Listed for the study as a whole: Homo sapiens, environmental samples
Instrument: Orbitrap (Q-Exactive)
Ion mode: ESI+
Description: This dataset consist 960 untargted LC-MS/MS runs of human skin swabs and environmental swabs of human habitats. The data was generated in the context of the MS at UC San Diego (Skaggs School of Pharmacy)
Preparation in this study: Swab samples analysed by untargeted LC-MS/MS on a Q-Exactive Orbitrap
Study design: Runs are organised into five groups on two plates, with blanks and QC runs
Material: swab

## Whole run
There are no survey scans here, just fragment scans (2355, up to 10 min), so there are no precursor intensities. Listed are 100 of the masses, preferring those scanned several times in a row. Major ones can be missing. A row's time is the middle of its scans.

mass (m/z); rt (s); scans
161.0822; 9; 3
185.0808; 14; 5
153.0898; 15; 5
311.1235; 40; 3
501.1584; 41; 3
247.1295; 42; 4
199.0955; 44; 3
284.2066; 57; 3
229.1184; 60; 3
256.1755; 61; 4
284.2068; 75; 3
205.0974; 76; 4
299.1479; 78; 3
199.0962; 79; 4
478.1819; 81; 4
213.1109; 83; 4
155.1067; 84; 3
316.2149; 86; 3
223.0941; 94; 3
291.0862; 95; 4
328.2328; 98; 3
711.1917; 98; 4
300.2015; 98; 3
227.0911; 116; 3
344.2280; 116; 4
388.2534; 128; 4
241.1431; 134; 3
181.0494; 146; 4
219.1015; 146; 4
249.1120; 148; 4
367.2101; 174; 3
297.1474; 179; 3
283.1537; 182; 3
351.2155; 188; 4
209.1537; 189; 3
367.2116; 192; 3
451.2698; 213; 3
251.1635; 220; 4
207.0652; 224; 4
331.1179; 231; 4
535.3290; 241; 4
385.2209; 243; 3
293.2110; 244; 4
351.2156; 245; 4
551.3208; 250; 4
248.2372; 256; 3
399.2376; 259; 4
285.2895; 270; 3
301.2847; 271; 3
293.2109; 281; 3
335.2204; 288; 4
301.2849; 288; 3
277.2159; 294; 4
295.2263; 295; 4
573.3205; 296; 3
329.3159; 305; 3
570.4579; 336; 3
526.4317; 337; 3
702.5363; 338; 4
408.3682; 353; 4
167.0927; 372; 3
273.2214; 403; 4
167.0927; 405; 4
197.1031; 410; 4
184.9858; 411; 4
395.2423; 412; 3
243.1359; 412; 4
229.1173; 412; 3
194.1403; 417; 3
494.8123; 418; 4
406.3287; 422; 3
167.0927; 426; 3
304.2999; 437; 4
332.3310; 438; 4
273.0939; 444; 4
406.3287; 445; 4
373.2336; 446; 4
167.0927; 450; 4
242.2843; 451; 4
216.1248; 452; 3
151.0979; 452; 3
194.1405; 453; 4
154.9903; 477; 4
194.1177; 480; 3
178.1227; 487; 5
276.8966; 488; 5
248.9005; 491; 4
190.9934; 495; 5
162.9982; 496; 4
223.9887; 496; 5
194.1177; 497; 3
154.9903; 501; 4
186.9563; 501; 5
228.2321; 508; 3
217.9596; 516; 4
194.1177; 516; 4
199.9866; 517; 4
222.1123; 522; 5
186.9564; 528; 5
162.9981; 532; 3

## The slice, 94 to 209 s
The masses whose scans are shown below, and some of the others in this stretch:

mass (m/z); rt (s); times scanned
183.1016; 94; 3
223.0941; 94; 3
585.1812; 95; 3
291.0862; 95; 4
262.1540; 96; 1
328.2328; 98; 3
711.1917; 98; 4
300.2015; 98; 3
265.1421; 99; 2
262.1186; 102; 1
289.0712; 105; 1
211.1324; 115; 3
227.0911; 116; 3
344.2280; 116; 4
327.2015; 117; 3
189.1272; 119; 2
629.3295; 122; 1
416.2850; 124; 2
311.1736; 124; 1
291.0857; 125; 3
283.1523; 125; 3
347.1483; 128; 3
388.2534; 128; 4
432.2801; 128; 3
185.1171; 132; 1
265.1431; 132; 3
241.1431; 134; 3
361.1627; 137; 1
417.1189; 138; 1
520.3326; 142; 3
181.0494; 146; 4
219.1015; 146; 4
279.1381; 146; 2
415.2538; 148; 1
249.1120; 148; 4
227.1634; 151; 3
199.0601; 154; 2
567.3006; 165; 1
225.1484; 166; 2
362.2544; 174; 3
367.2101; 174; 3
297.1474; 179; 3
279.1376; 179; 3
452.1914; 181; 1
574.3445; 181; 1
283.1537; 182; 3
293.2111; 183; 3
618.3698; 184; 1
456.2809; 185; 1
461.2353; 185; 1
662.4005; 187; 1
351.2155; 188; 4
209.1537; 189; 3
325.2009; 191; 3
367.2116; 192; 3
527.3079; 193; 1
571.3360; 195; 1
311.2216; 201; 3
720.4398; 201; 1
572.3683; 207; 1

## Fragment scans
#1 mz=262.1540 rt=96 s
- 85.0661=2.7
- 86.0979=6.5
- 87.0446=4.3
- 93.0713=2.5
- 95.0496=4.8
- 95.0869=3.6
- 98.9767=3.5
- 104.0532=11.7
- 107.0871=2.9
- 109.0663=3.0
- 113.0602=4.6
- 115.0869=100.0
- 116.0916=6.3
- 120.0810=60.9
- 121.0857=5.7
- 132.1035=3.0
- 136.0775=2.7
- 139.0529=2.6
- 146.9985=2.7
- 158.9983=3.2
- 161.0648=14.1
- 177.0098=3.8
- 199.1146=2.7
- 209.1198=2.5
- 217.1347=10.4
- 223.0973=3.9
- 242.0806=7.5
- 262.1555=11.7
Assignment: Ion C14H20N3O2+, likely [M+H]+ of C14H19N3O2; structure open. (p = 0.71).
Peaks:
- m/z 87.0446 C4H7O2+ (C10H13N3 lost)
- m/z 95.0496 C6H7O+ (C8H13N3O lost)
- m/z 113.0602 C6H9O2+ (C8H11N3 lost)
- m/z 115.0869 C5H11N2O+ (C9H9NO lost)
- m/z 120.0810 C8H10N+ (C6H10N2O2 lost)
- m/z 217.1347 C13H17N2O+ (CH3NO lost)
- m/z 262.1555 C14H20N3O2+ precursor

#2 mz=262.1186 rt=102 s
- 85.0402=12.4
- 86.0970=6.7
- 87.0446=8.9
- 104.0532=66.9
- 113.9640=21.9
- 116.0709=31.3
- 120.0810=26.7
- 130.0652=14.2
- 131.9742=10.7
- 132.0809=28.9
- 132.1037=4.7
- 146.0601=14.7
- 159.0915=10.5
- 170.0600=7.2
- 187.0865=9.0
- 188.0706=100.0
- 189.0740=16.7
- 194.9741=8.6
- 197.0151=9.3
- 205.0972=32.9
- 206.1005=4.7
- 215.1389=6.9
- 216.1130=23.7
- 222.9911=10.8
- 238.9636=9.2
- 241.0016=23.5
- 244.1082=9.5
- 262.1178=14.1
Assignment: [M+H]+ of C13H15N3O3; a weak lead is Glycyl-tryptophan, NCC(=O)NC(Cc1c[nH]c2ccccc12)C(=O)O or something close to it. (p = 0.67).
Peaks:
- m/z 85.0402 C3H5N2O+ (C10H11NO2 lost)
- m/z 86.0970 C5H12N+ (C8H4N2O3 lost)
- m/z 87.0446 C4H7O2+ (C9H9N3O lost)
- m/z 116.0709 C5H10NO2+ (C8H6N2O lost)
- m/z 120.0810 C8H10N+ (C5H6N2O3 lost)
- m/z 130.0652 C9H8N+ (C4H8N2O3 lost)
- m/z 132.0809 C9H10N+ (C4H6N2O3 lost)
- m/z 146.0601 C9H8NO+ (C4H8N2O2 lost)
- m/z 159.0915 C10H11N2+ (C3H5NO3 lost)
- m/z 170.0600 C11H8NO+ (C2H8N2O2 lost)
- m/z 187.0865 C11H11N2O+ (C2H5NO2 lost)
- m/z 188.0706 C11H10NO2+ (C2H6N2O lost)
- m/z 205.0972 C11H13N2O2+ (C2H3NO lost)
- m/z 216.1130 C12H14N3O+ (CH2O2 lost)
- m/z 244.1082 C13H14N3O2+ (H2O lost)
- m/z 262.1178 C13H16N3O3+ precursor

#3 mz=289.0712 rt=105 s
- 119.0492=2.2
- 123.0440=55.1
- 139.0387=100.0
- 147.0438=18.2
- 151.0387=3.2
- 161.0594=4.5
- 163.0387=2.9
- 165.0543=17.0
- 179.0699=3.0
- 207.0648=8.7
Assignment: Ion C15H13O6+, likely [M+H]+ of C15H12O6; structure open. (p = 0.80).
Peaks:
- m/z 123.0440 C7H7O2+ (C8H6O4 lost)
- m/z 139.0387 C7H7O3+ (C8H6O3 lost)
- m/z 147.0438 C9H7O2+ (C6H6O4 lost)
- m/z 161.0594 C10H9O2+ (C5H4O4 lost)
- m/z 165.0543 C9H9O3+ (C6H4O3 lost)
- m/z 207.0648 C11H11O4+ (C4H2O2 lost)
Ranked candidates:
- O=C1C=CC(C2Oc3cc(O)cc(O)c3CC2O)=CC1=O as [M+H]+ (18%)
- Epigallocatechin, Oc1cc(O)c2c(c1)OC(c1cc(O)c(O)c(O)c1)C(O)C2 as [M+H-H2O]+ (5%)
- Oc1ccc2c(c1)OC1c3c(O)cc(O)cc3OC2C1O as [M+H]+ (3%)
- none of these (74%)

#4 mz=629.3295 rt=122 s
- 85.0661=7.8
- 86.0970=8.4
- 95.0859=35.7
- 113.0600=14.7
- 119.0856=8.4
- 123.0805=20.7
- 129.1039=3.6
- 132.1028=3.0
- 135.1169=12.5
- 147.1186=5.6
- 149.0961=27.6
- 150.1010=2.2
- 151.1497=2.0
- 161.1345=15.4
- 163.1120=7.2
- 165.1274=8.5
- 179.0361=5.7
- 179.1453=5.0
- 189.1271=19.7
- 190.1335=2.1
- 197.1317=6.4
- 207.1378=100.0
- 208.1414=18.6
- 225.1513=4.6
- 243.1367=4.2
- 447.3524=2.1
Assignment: Small ions: 163.1120 C11H15O+, 135.1169 C10H15+, 123.0805 C8H11O+, 119.0856 C9H11+, 113.0600 C6H9O2+, 95.0859 C7H11+, 86.0970 C5H12N+.

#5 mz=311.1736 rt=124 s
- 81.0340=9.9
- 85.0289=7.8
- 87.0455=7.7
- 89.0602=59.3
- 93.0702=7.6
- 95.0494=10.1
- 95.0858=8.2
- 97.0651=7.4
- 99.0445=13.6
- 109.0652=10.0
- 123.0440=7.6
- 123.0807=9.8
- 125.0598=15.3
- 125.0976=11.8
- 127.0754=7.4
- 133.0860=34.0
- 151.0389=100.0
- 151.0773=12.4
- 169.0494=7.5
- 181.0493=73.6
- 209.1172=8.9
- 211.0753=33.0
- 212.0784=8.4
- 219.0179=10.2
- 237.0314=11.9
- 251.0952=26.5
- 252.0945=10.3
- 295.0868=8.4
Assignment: Small ions: 133.0860 C6H13O3+, 127.0754 C7H11O2+, 125.0598 C7H9O2+, 123.0807 C8H11O+, 109.0652 C7H9O+, 99.0445 C5H7O2+, 97.0651 C6H9O+, 95.0858 C7H11+, 95.0494 C6H7O+, 93.0702 C7H9+, 89.0602 C4H9O2+, 85.0289 C4H5O2+, 81.0340 C5H5O+. Possible markers: 133.0860 (polyethylene glycol unit), 89.0602 (polyethylene glycol unit).

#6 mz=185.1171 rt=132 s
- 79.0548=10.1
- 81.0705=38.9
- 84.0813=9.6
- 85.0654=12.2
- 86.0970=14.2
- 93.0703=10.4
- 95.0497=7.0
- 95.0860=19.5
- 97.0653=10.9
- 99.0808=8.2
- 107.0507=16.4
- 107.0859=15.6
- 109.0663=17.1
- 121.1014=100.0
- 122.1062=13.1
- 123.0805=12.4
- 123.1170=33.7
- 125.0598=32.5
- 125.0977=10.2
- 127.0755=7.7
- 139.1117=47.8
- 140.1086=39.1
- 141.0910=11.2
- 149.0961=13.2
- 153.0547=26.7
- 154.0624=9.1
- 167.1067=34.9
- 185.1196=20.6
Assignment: Precursor loses H2O to 167.1067, 2 H2O to 149.0961, CH2O2 to 139.1117, CH2O2 + H2O to 121.1014. Small ions: 127.0755 C7H11O2+, 125.0598 C7H9O2+, 123.1170 C9H15+, 123.0805 C8H11O+, 121.1014 C9H13+, 107.0859 C8H11+, 99.0808 C6H11O+, 97.0653 C6H9O+, 95.0860 C7H11+, 95.0497 C6H7O+, 93.0703 C7H9+, 85.0654 C5H9O+, 81.0705 C6H9+, 79.0548 C6H7+.

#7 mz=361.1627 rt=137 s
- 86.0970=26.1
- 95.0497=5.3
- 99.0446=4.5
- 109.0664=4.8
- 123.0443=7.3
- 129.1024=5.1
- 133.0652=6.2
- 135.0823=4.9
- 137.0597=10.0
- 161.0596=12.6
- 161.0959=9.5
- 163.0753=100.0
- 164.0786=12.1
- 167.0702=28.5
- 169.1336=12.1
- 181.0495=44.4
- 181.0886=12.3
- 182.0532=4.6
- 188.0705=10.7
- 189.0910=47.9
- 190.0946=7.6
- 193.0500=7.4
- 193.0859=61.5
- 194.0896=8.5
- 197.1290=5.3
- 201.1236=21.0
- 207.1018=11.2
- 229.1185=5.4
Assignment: Small ions: 129.1024 C6H13N2O+, 123.0443 C7H7O2+, 95.0497 C6H7O+, 86.0970 C5H12N+. Possible markers: 86.0970 (leucine or isoleucine immonium).

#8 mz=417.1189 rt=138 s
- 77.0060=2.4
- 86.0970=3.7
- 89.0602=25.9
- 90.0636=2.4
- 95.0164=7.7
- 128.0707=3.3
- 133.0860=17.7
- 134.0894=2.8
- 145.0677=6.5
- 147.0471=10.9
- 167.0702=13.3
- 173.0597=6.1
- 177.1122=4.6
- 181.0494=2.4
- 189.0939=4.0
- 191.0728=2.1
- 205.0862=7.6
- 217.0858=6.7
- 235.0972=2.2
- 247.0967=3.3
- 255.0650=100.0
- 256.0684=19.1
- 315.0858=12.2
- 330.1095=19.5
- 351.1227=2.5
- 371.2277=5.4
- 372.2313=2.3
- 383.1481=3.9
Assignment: Ion C21H21O9+, likely [M+H]+ of C21H20O9; structure open. (p = 0.90).
Peaks:
- m/z 89.0602 C4H9O2+
- m/z 133.0860 C6H13O3+
- m/z 167.0702 C9H11O3+
- m/z 173.0597 C11H9O2+
- m/z 205.0862 C12H13O3+
- m/z 217.0858 C13H13O3+
- m/z 255.0650 C15H11O4+ (C6H10O5 lost)
- m/z 315.0858 C17H15O6+ (C4H6O3 lost)
- m/z 330.1095 C18H18O6+•

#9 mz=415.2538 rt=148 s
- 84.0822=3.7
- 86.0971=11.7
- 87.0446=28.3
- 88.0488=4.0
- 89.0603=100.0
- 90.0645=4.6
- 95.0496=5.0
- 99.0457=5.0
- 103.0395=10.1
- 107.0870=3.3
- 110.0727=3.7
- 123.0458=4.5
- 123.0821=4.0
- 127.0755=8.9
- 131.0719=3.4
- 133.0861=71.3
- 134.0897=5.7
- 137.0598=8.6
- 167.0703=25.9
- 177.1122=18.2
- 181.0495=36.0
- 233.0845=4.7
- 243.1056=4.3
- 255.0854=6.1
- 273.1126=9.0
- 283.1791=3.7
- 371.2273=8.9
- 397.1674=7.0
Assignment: Small ions: 133.0861 C6H13O3+, 127.0755 C7H11O2+, 103.0395 C4H7O3+, 95.0496 C6H7O+, 89.0603 C4H9O2+, 87.0446 C4H7O2+, 86.0971 C5H12N+. Possible markers: 133.0861 (polyethylene glycol unit), 89.0603 (polyethylene glycol unit).

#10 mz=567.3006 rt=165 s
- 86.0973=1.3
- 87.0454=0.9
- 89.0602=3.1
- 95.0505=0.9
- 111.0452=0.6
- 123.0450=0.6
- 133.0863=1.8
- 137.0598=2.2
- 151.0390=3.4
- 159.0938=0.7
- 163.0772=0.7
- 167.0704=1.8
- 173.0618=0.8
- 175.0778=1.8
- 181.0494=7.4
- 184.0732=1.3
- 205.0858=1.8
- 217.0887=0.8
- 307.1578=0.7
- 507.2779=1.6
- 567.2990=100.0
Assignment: Small ions: 133.0863 C6H13O3+, 123.0450 C7H7O2+, 89.0602 C4H9O2+, 86.0973 C5H12N+. Possible markers: 133.0863 (polyethylene glycol unit), 89.0602 (polyethylene glycol unit).

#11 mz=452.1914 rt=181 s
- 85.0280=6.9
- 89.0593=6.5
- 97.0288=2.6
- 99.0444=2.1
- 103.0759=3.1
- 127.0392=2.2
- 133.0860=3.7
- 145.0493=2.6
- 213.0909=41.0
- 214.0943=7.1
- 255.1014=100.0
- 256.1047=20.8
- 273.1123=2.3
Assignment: Ion formula probably C22H30NO9+. Another ion of the same compound would help confirm this. (p = 0.74).
Peaks:
- m/z 85.0280 C4H5O2+
- m/z 89.0593 C4H9O2+
- m/z 213.0909 C14H13O2+
- m/z 255.1014 C16H15O3+ (C6H15NO6 lost)

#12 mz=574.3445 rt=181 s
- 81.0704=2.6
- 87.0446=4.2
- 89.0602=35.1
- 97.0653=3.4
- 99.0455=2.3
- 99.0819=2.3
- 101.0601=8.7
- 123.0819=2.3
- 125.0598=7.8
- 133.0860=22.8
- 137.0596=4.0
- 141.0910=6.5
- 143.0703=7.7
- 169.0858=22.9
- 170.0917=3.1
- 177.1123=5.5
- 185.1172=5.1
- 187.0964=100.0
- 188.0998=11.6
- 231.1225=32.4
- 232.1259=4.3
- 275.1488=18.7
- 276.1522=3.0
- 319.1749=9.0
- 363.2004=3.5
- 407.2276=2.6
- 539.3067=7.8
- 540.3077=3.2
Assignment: Ion C25H52NO13+, likely [M+NH4]+ of C25H48O13; structure open. (p = 0.95).
Peaks:
- m/z 87.0446 C4H7O2+
- m/z 89.0602 C4H9O2+
- m/z 101.0601 C5H9O2+
- m/z 125.0598 C7H9O2+
- m/z 133.0860 C6H13O3+
- m/z 137.0596 C8H9O2+
- m/z 141.0910 C8H13O2+
- m/z 143.0703 C7H11O3+
- m/z 169.0858 C9H13O3+
- m/z 177.1123 C8H17O4+
- m/z 185.1172 C10H17O3+
- m/z 187.0964 C9H15O4+
- m/z 231.1225 C11H19O5+
- m/z 275.1488 C13H23O6+
- m/z 539.3067 C25H47O12+ (H2O + NH3 lost)
Ranked candidates for C25H48O13 [M+NH4]+:
- O=C(O)CCCCCC(=O)OCCOCCOCCOCCOCCOCCOCCOCCOCCO (in silico) (19%)
- none of these (81%)

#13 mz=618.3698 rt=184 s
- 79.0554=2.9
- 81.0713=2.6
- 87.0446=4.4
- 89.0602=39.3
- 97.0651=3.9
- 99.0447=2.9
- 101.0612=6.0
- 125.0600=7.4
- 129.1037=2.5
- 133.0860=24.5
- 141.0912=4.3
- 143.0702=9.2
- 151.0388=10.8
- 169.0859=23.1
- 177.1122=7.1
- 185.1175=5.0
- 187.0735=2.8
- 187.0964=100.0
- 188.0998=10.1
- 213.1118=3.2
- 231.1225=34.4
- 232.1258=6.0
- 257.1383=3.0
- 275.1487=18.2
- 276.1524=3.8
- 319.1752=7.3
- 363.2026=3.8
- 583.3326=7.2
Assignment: Ion C27H56NO14+, likely [M+NH4]+ of C27H52O14; structure open. (p = 0.94).
Peaks:
- m/z 87.0446 C4H7O2+
- m/z 89.0602 C4H9O2+
- m/z 125.0600 C7H9O2+
- m/z 133.0860 C6H13O3+
- m/z 141.0912 C8H13O2+
- m/z 143.0702 C7H11O3+
- m/z 151.0388 C8H7O3+
- m/z 169.0859 C9H13O3+
- m/z 177.1122 C8H17O4+
- m/z 185.1175 C10H17O3+
- m/z 187.0964 C9H15O4+
- m/z 231.1225 C11H19O5+
- m/z 275.1487 C13H23O6+
- m/z 319.1752 C15H27O7+
- m/z 583.3326 C27H51O13+ (H2O + NH3 lost)
Ranked candidates for C27H52O14 [M+NH4]+:
- O=C(O)CCCCCC(=O)OCCOCCOCCOCCOCCOCCOCCOCCOCCOCCO (in silico) (16%)
- none of these (84%)

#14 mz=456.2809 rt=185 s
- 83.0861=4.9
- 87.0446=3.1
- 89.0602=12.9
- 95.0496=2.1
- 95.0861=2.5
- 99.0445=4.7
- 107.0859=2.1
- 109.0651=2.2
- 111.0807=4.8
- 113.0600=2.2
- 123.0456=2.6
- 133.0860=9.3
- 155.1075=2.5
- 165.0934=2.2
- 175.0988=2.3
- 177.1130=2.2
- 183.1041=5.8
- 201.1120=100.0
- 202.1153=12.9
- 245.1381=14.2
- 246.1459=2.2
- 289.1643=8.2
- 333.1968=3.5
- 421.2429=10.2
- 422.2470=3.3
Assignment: Ion C20H42NO10+, likely [M+NH4]+ of C20H38O10; structure open. (p = 0.95).
Peaks:
- m/z 83.0861 C6H11+
- m/z 89.0602 C4H9O2+
- m/z 99.0445 C5H7O2+
- m/z 111.0807 C7H11O+
- m/z 133.0860 C6H13O3+
- m/z 201.1120 C10H17O4+
- m/z 245.1381 C12H21O5+
- m/z 421.2429 C20H37O9+ (H2O + NH3 lost)
Ranked candidates for C20H38O10 [M+NH4]+:
- O=C(O)CCCCCCC(=O)OCCOCCOCCOCCOCCOCCO (in silico) (18%)
- none of these (82%)

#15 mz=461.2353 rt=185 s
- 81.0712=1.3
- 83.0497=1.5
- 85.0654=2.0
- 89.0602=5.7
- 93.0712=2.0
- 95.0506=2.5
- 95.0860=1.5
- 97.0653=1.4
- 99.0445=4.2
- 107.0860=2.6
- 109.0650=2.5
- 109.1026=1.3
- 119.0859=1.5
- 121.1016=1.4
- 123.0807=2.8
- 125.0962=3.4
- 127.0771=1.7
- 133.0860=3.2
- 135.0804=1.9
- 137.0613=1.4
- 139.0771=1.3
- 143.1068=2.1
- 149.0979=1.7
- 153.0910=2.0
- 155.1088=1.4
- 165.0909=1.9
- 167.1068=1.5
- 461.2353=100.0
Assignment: Appears at about the same time as scan 14, and together they fit one molecule, C20H38O10, as [M+NH4]+ there and [M+Na]+ here. That would make the ion C20H38NaO10+.
Peaks:
- m/z 83.0497 C5H7O+
- m/z 85.0654 C5H9O+
- m/z 89.0602 C4H9O2+
- m/z 95.0860 C7H11+
- m/z 97.0653 C6H9O+
- m/z 99.0445 C5H7O2+
- m/z 107.0860 C8H11+
- m/z 109.0650 C7H9O+
- m/z 119.0859 C9H11+
- m/z 121.1016 C9H13+
- m/z 123.0807 C8H11O+
- m/z 125.0962 C8H13O+
- m/z 133.0860 C6H13O3+
- m/z 135.0804 C9H11O+
- m/z 143.1068 C8H15O2+
- m/z 153.0910 C9H13O2+
- m/z 165.0909 C10H13O2+
- m/z 167.1068 C10H15O2+
- m/z 461.2353 C20H38NaO10+ precursor

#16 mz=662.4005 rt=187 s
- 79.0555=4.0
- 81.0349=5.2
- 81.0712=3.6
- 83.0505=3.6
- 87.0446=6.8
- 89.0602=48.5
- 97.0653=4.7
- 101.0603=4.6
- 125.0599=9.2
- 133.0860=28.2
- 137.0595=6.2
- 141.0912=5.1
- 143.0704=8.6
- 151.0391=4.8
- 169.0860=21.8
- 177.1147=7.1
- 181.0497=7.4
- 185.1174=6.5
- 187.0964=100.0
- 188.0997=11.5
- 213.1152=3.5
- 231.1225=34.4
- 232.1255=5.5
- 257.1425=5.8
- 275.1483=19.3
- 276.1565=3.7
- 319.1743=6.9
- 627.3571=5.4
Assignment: Small ions: 143.0704 C7H11O3+, 141.0912 C8H13O2+, 133.0860 C6H13O3+, 125.0599 C7H9O2+, 89.0602 C4H9O2+, 87.0446 C4H7O2+. Possible markers: 133.0860 (polyethylene glycol unit), 89.0602 (polyethylene glycol unit).

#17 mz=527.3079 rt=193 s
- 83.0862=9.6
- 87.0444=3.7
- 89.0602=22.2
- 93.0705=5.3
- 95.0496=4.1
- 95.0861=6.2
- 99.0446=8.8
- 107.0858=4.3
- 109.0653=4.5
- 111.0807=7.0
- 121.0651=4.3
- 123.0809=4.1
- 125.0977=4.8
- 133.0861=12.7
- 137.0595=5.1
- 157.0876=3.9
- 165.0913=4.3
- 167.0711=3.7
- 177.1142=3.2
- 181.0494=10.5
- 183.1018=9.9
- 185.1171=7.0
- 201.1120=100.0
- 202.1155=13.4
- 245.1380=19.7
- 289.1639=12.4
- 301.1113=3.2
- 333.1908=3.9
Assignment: [M+H]+ of C24H46O12, probably O=C(CCCCCCC(=O)OCCOCCOCCOCCO)OCCOCCOCCOCCO. (p = 0.71).
Peaks:
- m/z 83.0862 C6H11+
- m/z 89.0602 C4H9O2+ from *CCOCCO
- m/z 93.0705 C7H9+
- m/z 95.0496 C6H7O+
- m/z 95.0861 C7H11+
- m/z 99.0446 C5H7O2+
- m/z 107.0858 C8H11+
- m/z 109.0653 C7H9O+
- m/z 111.0807 C7H11O+
- m/z 121.0651 C8H9O+
- m/z 123.0809 C8H11O+
- m/z 133.0861 C6H13O3+ from *CCOCCOCCO
- m/z 137.0595 C8H9O2+
- m/z 165.0913 C10H13O2+
- m/z 181.0494 C9H9O4+
- m/z 183.1018 C10H15O3+
- m/z 185.1171 C10H17O3+
- m/z 201.1120 C10H17O4+
- m/z 245.1380 C12H21O5+
- m/z 289.1639 C14H25O6+
Ranked candidates for C24H46O12 [M+H]+:
- O=C(CCCCCCC(=O)OCCOCCOCCOCCO)OCCOCCOCCOCCO (71%)
- none of these (29%)

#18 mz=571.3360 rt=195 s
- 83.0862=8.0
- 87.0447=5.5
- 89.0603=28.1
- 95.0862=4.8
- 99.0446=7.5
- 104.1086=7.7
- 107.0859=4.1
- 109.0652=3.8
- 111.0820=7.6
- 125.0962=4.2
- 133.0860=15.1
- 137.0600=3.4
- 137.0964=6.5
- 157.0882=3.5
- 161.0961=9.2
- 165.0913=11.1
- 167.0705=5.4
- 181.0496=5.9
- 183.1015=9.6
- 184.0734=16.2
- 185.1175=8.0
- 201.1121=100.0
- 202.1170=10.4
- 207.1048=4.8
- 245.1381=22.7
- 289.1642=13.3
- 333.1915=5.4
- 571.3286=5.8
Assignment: Ion C26H51O13+, likely [M+H]+ of C26H50O13; structure open. (p = 0.80).
Peaks:
- m/z 83.0862 C6H11+
- m/z 87.0447 C4H7O2+
- m/z 89.0603 C4H9O2+
- m/z 95.0862 C7H11+
- m/z 99.0446 C5H7O2+
- m/z 107.0859 C8H11+
- m/z 125.0962 C8H13O+
- m/z 133.0860 C6H13O3+
- m/z 137.0964 C9H13O+
- m/z 161.0961 C11H13O+
- m/z 165.0913 C10H13O2+
- m/z 167.0705 C9H11O3+
- m/z 181.0496 C9H9O4+
- m/z 183.1015 C10H15O3+
- m/z 185.1175 C10H17O3+
- m/z 201.1121 C10H17O4+
- m/z 245.1381 C12H21O5+
- m/z 289.1642 C14H25O6+
- m/z 333.1915 C16H29O7+
- m/z 571.3286 C26H51O13+ precursor

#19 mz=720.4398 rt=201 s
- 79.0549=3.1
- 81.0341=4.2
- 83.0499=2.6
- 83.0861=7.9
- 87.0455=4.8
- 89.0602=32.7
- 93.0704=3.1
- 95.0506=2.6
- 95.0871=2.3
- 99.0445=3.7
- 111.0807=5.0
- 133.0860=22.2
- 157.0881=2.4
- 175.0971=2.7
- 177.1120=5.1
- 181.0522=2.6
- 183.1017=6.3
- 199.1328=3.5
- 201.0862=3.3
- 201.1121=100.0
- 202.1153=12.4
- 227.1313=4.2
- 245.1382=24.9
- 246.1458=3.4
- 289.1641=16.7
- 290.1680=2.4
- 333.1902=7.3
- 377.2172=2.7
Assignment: Ion C32H66NO16+, likely [M+NH4]+ of C32H62O16; structure open. (p = 0.88).
Peaks:
- m/z 81.0341 C5H5O+
- m/z 83.0861 C6H11+
- m/z 89.0602 C4H9O2+
- m/z 111.0807 C7H11O+
- m/z 133.0860 C6H13O3+
- m/z 177.1120 C8H17O4+
- m/z 183.1017 C10H15O3+
- m/z 201.1121 C10H17O4+
- m/z 245.1382 C12H21O5+
- m/z 289.1641 C14H25O6+
- m/z 333.1902 C16H29O7+
Ranked candidates for C32H62O16 [M+NH4]+:
- O=C(CCCCCCC(=O)OCCOCCOCCOCCOCCOCCO)OCCOCCOCCOCCOCCOCCO (in silico) (8%)
- O=C(O)CCCCCCC(=O)OCCOCCOCCOCCOCCOCCOCCOCCOCCOCCOCCOCCO (in silico) (8%)
- none of these (84%)

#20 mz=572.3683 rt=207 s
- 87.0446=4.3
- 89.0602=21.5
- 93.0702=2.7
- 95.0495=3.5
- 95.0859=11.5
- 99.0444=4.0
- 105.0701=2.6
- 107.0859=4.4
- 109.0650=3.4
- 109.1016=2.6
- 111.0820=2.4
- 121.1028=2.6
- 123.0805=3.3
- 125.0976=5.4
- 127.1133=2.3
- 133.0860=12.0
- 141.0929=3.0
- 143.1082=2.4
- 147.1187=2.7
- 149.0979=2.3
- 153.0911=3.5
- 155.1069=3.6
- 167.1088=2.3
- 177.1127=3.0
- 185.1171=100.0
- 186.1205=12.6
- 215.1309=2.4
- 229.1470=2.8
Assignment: Small ions: 95.0859 C7H11+, 89.0602 C4H9O2+. Possible markers: 89.0602 (polyethylene glycol unit).

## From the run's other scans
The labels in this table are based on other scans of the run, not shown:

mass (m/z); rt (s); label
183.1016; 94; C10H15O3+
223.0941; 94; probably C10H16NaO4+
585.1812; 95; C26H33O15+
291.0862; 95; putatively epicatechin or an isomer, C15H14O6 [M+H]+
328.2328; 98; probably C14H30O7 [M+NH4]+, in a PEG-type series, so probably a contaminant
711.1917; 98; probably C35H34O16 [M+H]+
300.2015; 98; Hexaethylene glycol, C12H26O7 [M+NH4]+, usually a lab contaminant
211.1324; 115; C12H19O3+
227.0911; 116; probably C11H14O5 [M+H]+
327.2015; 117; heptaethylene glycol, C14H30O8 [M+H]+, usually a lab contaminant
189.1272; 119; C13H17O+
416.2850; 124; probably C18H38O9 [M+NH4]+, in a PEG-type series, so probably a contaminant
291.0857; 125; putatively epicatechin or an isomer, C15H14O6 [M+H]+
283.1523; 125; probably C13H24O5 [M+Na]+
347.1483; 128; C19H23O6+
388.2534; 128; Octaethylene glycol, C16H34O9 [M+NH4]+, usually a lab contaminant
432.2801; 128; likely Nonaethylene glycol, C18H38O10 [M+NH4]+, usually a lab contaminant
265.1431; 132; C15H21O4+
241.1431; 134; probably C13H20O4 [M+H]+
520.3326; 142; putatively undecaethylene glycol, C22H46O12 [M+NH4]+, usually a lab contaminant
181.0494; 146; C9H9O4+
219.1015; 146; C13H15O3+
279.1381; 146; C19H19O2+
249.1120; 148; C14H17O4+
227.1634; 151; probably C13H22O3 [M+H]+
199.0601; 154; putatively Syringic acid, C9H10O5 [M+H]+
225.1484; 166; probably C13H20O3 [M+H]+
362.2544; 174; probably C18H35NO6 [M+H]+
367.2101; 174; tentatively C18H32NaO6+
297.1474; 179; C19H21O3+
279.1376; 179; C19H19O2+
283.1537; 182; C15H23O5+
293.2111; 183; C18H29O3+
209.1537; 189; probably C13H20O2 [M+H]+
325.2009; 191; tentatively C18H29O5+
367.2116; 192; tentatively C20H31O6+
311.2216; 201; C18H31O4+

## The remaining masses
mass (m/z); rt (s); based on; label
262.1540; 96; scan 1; probably C14H19N3O2 [M+H]+
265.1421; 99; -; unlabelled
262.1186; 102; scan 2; tentatively Glycyl-tryptophan or an isomer, C13H15N3O3 [M+H]+
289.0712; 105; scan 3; probably C15H12O6 [M+H]+
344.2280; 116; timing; probably [M+NH4]+ of the molecule that gives 327.2015 (heptaethylene glycol), usually a lab contaminant
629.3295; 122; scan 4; unlabelled
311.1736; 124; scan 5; unlabelled
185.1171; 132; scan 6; unlabelled
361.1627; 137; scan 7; unlabelled
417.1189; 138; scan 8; probably C21H20O9 [M+H]+
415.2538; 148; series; probably an ethoxylated polymer, one of a series 44.026 Da apart in neutral mass
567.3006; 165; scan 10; unlabelled
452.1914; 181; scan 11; tentatively C22H30NO9+
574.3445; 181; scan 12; probably C25H48O13 [M+NH4]+
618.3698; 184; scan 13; probably C27H52O14 [M+NH4]+
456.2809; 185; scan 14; probably C20H38O10 [M+NH4]+, in a PEG-type series, so probably a contaminant
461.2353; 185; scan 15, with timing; probably [M+Na]+ of the molecule that gives 456.2809 (C20H38O10), in a PEG-type series, so probably a contaminant
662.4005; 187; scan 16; unlabelled
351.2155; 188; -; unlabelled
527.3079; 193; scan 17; likely O=C(CCCCCCC(=O)OCCOCCOCCOCCO)OCCOCCOCCOCCO, C24H46O12 [M+H]+, usually a lab contaminant
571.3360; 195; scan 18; probably C26H50O13 [M+H]+
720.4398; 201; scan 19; probably C32H62O16 [M+NH4]+, in a PEG-type series, so probably a contaminant
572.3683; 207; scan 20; unlabelled

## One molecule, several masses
- At 117 s, 2 masses probably come from one molecule, heptaethylene glycol (C14H30O8), usually a lab contaminant: 327.2015 [M+H]+ and 344.2280 [M+NH4]+.
- At 185 s, 2 masses probably come from one molecule, C20H38O10, in a PEG-type series, so probably a contaminant: 456.2809 [M+NH4]+ and 461.2353 [M+Na]+.